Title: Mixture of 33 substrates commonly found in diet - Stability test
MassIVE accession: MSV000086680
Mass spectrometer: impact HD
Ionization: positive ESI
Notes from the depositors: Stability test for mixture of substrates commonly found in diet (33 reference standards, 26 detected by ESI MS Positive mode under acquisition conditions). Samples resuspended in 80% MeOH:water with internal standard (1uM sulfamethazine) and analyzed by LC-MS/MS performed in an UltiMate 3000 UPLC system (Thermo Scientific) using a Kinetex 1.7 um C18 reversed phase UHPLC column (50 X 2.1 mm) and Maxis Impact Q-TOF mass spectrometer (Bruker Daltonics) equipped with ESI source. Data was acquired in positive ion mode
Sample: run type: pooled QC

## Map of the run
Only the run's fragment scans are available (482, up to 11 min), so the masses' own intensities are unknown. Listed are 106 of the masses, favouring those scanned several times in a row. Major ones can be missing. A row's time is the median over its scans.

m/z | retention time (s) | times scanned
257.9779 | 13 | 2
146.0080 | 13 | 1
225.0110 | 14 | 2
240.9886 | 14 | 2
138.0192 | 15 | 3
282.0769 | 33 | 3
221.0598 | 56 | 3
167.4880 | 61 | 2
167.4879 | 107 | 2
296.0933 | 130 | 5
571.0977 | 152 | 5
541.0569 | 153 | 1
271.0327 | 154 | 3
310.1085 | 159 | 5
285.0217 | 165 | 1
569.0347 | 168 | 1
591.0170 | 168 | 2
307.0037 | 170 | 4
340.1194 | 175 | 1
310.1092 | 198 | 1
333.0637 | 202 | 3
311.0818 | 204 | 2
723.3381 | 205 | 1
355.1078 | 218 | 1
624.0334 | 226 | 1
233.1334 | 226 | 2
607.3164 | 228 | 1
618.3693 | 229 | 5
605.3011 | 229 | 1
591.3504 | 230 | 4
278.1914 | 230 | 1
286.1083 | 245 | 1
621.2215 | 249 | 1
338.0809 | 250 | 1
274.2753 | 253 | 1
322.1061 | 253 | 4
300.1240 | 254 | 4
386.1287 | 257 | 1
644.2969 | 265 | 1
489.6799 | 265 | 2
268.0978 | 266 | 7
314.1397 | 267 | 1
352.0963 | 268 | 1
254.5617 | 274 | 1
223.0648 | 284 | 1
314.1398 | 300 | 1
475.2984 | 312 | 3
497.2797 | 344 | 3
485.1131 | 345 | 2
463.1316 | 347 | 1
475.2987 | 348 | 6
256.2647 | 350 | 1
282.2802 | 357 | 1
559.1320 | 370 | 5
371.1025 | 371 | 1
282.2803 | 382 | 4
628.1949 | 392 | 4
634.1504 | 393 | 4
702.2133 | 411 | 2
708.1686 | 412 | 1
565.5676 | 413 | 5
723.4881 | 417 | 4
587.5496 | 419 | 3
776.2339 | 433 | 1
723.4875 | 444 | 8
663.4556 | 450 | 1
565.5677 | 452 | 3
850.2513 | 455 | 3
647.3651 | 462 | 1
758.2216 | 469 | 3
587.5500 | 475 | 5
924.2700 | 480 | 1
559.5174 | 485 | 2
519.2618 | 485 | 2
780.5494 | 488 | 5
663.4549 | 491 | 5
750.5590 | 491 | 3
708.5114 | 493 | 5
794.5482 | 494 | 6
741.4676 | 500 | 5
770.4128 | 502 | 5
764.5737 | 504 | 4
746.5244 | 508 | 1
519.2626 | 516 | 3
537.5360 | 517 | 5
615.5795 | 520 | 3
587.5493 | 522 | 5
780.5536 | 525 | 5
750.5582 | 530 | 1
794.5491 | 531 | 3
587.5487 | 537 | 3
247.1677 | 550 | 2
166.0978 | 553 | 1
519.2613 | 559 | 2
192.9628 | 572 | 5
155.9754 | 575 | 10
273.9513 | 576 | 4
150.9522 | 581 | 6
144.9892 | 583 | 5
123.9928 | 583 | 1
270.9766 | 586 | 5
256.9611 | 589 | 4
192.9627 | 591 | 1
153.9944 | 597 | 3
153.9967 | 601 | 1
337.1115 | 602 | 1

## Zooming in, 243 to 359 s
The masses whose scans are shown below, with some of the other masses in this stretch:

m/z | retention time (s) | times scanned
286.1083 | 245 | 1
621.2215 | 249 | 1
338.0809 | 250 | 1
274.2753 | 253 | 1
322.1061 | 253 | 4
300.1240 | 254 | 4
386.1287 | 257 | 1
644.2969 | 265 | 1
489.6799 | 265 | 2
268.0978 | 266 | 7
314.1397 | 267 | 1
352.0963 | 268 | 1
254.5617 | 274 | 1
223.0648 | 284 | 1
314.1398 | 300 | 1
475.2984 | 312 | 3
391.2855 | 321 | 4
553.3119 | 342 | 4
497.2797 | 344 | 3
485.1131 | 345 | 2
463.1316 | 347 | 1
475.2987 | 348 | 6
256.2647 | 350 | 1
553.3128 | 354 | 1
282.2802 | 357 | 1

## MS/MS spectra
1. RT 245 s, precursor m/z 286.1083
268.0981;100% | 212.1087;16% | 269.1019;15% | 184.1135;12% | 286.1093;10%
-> Precursor loses H2O to 268.0981, C2H2O3 to 212.1087. Likely Coumarin 343, O=C(O)c1cc2cc3c4c(c2oc1=O)CCCN4CCC3 (C16H15NO4, [M+H]+). Confidence 0.82. Likely class: Coumarins and derivatives.
Ranked candidates for C16H15NO4 [M+H]+: Coumarin 343, O=C(O)c1cc2cc3c4c(c2oc1=O)CCCN4CCC3, p=82% | something else, p=18%

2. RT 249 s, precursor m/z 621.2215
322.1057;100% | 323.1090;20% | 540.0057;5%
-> Tentative composition C34H34N2NaO8+. Confidence 0.81.

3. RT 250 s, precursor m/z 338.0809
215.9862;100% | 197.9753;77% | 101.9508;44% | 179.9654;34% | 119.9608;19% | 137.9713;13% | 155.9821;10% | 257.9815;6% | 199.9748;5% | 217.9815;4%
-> Ion formula C17H17KNO4+; adduct and structure open. This ion alone may not settle the call. Some main peaks are unassigned, so the spectrum may be mixed.

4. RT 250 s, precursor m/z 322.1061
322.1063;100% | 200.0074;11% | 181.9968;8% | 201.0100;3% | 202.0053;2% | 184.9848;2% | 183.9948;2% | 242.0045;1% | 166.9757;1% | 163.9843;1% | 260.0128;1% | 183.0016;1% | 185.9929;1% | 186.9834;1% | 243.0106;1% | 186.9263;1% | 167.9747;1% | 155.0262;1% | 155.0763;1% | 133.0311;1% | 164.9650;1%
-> Ion formula C17H17NNaO4+; adduct and structure open. This ion alone may not settle the call.

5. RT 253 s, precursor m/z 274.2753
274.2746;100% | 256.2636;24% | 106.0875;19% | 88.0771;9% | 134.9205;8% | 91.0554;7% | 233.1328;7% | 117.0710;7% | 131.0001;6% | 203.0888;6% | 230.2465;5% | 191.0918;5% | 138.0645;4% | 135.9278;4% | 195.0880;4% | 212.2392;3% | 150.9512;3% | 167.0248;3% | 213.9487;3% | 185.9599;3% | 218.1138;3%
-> Assigned ions: 256.2636 C16H34NO+, 212.2392 C14H30N+, 106.0875 C4H12NO2+, 88.0771 C4H10NO+. C16H36NO2+; most likely C16H35NO2 as [M+H]+. No structure assigned.

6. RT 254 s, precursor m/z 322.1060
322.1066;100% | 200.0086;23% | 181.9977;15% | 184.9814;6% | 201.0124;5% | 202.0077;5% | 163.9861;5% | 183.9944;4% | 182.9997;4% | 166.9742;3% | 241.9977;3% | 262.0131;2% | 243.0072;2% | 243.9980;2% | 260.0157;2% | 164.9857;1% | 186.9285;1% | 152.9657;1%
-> C17H17NNaO4+; most likely C17H17NO4 as [M+Na]+. No structure assigned. This ion alone may not settle the call. Confidence 0.93.

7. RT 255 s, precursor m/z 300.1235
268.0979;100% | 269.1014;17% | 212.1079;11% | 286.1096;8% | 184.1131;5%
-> Elutes with scan 6, and together they fit one molecule, C17H17NO4, as [M+Na]+ there and [M+H]+ here. That would make the ion C17H18NO4+.
Ranked candidates for C17H17NO4 [M+H]+: COC(=O)c1cc2cc3c4c(c2oc1=O)CCCN4CCC3 (in silico), p=20% | something else, p=80%

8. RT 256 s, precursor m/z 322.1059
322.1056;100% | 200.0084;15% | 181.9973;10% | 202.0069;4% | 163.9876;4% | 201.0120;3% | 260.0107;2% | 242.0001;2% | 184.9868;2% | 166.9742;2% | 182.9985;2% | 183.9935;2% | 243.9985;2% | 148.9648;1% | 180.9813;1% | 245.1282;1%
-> Ion formula C17H17NNaO4+; adduct and structure open. This ion alone may not settle the call.

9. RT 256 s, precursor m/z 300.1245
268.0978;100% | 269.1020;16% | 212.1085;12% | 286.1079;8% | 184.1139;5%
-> Elutes with scan 6, and together they fit one molecule, C17H17NO4, as [M+Na]+ there and [M+H]+ here. So this ion is probably C17H18NO4+.
Ranked candidates for C17H17NO4 [M+H]+: COC(=O)c1cc2cc3c4c(c2oc1=O)CCCN4CCC3 (in silico), p=20% | something else, p=80%

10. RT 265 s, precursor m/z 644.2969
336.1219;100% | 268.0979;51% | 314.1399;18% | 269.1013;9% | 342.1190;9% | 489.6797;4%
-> Likely Coumarin 314, CCOC(=O)c1cc2cc3c4c(c2oc1=O)CCCN4CCC3 (C18H19NO4, [2M+NH4]+). This ion alone may not settle the call. Confidence 0.76.

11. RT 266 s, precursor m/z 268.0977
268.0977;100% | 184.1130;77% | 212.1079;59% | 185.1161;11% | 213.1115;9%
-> Fragments: 212.1079 C14H14NO+, 184.1130 C13H14N+. Ion formula C16H14NO3+; adduct and structure open. Confidence 0.99. Likely class: Coumarins and derivatives. Possibly formed in the source.

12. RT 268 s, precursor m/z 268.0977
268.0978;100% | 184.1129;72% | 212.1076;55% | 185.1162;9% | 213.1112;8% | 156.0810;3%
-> Fragments: 212.1076 C14H14NO+, 184.1129 C13H14N+. Ion formula C16H14NO3+; adduct and structure open. Confidence 0.99. Likely class: Coumarins and derivatives. Possibly formed in the source.

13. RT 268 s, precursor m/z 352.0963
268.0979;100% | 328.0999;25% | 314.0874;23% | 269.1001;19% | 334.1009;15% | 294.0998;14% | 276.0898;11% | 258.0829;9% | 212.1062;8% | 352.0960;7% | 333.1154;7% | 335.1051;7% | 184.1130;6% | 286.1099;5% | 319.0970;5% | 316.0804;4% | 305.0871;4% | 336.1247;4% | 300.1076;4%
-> Appears at about the same time as scan 10, and together they fit one molecule, C18H19NO4, as [2M+NH4]+ there and [M+K]+ here. Fragment formulas: 286.1099 C16H16NO4+, 268.0979 C16H14NO3+, 184.1130 C13H14N+. Likely Coumarin 314, CCOC(=O)c1cc2cc3c4c(c2oc1=O)CCCN4CCC3 (C18H19NO4, [M+K]+).

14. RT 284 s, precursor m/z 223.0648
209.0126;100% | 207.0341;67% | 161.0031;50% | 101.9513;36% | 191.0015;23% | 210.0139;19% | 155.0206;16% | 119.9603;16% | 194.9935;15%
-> Probably not a sample metabolite as such: iron adduct ion, FeC7H19O4+. Confidence 0.79.

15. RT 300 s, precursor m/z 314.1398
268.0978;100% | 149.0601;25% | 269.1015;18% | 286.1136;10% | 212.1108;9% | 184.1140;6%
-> Precursor loses C2H6O to 268.0978. [M+H]+ of C18H19NO4; probably Coumarin 314, CCOC(=O)c1cc2cc3c4c(c2oc1=O)CCCN4CCC3 or a near isomer. Confidence 0.83. Likely class: Coumarins and derivatives.
Ranked candidates for C18H19NO4 [M+H]+: Coumarin 314, CCOC(=O)c1cc2cc3c4c(c2oc1=O)CCCN4CCC3, p=47% | something else, p=53%

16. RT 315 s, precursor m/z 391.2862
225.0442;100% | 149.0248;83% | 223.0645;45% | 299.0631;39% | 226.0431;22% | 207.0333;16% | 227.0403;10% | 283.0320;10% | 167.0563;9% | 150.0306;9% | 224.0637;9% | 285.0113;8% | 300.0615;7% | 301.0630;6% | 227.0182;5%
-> Likely siloxane background ion. Confidence 0.95.

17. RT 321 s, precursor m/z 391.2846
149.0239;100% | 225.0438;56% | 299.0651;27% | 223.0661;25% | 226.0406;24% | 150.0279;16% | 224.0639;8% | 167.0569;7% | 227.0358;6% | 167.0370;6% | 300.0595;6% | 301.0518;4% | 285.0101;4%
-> [M+H]+ of C24H38O4; a weak lead is Dioctyl Phthalate, CCCCCCCCOC(=O)c1ccccc1C(=O)OCCCCCCCC or something close to it. Some main peaks are unassigned, so the spectrum may be mixed.

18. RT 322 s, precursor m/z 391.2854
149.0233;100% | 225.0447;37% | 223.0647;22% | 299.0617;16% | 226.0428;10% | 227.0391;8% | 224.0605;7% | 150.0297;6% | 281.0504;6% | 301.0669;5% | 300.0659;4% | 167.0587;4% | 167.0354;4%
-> [M+H]+ of C24H38O4; a weak lead is Dioctyl Phthalate, CCCCCCCCOC(=O)c1ccccc1C(=O)OCCCCCCCC or something close to it. Confidence 0.58. Likely class: Benzene and substituted derivatives.
Ranked candidates for C24H38O4 [M+H]+: Dioctyl Phthalate, CCCCCCCCOC(=O)c1ccccc1C(=O)OCCCCCCCC, p=5% | 2-hexadecoxycarbonylbenzoic acid, CCCCCCCCCCCCCCCCOC(=O)c1ccccc1C(=O)O, p=5% | something else, p=90%

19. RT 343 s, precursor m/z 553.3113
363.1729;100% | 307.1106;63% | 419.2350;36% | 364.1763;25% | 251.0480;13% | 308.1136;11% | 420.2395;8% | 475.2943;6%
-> Ranked ion formulas (unconfirmed): C32H45N2O4S+ 0.09.

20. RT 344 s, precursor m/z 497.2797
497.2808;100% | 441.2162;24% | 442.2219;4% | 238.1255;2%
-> Precursor loses C4H8 to 441.2162. Ion formula C28H43NaO4P+; adduct and structure open. This ion alone may not settle the call.

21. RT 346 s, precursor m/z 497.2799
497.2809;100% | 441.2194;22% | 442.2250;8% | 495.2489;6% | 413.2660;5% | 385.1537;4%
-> Precursor loses C4H8 to 441.2194. C28H43NaO4P+; most likely C28H43O4P as [M+Na]+. No structure assigned. Confidence 0.84. Likely class: Organic phosphoric acids and derivatives. This ion alone may not settle the call.

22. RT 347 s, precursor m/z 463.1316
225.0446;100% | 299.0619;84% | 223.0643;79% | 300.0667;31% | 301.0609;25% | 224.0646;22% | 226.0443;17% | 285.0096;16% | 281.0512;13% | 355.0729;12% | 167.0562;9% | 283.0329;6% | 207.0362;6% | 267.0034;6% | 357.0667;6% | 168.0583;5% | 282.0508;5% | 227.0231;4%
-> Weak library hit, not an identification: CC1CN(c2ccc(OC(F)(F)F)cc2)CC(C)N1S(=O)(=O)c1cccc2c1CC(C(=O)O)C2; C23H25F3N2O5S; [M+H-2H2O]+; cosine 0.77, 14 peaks.

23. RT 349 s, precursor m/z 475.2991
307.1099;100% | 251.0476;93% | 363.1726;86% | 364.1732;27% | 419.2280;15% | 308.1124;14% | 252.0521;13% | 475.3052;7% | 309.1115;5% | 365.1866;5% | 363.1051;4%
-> Comes out with scan 21, and the two masses fit one molecule, C28H43O4P, as [M+Na]+ there and [M+H]+ here. So this ion is probably C28H44O4P+.

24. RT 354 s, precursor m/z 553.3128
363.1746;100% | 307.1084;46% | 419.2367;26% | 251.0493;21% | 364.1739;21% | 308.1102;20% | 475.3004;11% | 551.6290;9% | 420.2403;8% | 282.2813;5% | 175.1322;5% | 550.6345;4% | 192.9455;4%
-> Likely siloxane background ion. A better scan would help confirm this. Confidence 0.79.

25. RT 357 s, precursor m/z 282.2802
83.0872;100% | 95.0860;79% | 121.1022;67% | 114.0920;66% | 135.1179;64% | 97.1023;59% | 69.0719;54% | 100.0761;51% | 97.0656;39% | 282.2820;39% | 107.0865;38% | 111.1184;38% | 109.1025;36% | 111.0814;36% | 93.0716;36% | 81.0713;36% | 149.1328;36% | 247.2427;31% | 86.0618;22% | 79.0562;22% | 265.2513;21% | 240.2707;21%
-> Precursor loses H2O + NH3 to 247.2427, C2H2O to 240.2707. C18H36NO+; most likely C18H35NO as [M+H]+. No structure assigned. Confidence 0.72. Likely class: Fatty Acyls.

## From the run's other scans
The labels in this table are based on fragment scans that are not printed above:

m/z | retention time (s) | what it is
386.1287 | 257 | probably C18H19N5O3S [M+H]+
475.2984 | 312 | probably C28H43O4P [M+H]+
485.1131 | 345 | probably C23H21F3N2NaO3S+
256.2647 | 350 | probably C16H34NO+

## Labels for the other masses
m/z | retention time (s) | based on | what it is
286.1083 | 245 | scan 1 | likely Coumarin 343, C16H15NO4 [M+H]+, usually a lab contaminant
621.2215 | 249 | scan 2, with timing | probably [2M+Na]+ of the molecule that gives 300.1240 (C17H17NO4)
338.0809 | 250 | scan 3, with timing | probably [M+K]+ of the molecule that gives 300.1240 (C17H17NO4)
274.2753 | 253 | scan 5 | probably C16H35NO2 [M+H]+
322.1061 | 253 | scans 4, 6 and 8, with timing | probably [M+Na]+ of the molecule that gives 300.1240 (C17H17NO4)
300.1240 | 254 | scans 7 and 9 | probably C17H17NO4 [M+H]+
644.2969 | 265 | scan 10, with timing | probably [2M+NH4]+ of the molecule that gives 352.0963 (likely Coumarin 314), usually a lab contaminant
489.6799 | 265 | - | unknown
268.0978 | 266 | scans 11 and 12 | C16H14NO3+
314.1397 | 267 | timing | probably [M+H]+ of the molecule that gives 352.0963 (likely Coumarin 314), usually a lab contaminant
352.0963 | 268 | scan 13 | likely Coumarin 314, C18H19NO4 [M+K]+, usually a lab contaminant
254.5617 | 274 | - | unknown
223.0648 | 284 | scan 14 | probably an iron adduct ion
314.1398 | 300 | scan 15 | likely Coumarin 314 or an isomer, C18H19NO4 [M+H]+, usually a lab contaminant
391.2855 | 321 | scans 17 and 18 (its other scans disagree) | tentatively Dioctyl Phthalate or an isomer, C24H38O4 [M+H]+ (the spectrum may be mixed), usually a lab contaminant
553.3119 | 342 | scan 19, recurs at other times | unknown (perhaps background, or a peak's tail)
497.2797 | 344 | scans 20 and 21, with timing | probably [M+Na]+ of the molecule that gives 475.2987 (C28H43O4P)
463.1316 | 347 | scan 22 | unknown
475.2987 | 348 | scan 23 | probably C28H43O4P [M+H]+
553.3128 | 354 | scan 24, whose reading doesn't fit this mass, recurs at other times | unknown (perhaps background, or a peak's tail)
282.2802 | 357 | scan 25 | probably C18H35NO [M+H]+

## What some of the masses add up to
- At 254 s, 4 masses probably come from one molecule, C17H17NO4: 300.1240 [M+H]+, 322.1061 [M+Na]+, 338.0809 [M+K]+ and 621.2215 [2M+Na]+.
- At 268 s, 3 masses probably come from one molecule, likely Coumarin 314 (C18H19NO4), usually a lab contaminant: 352.0963 [M+K]+, 314.1397 [M+H]+ and 644.2969 [2M+NH4]+.
- At 348 s, 2 masses probably come from one molecule, C28H43O4P: 475.2987 [M+H]+ and 497.2797 [M+Na]+.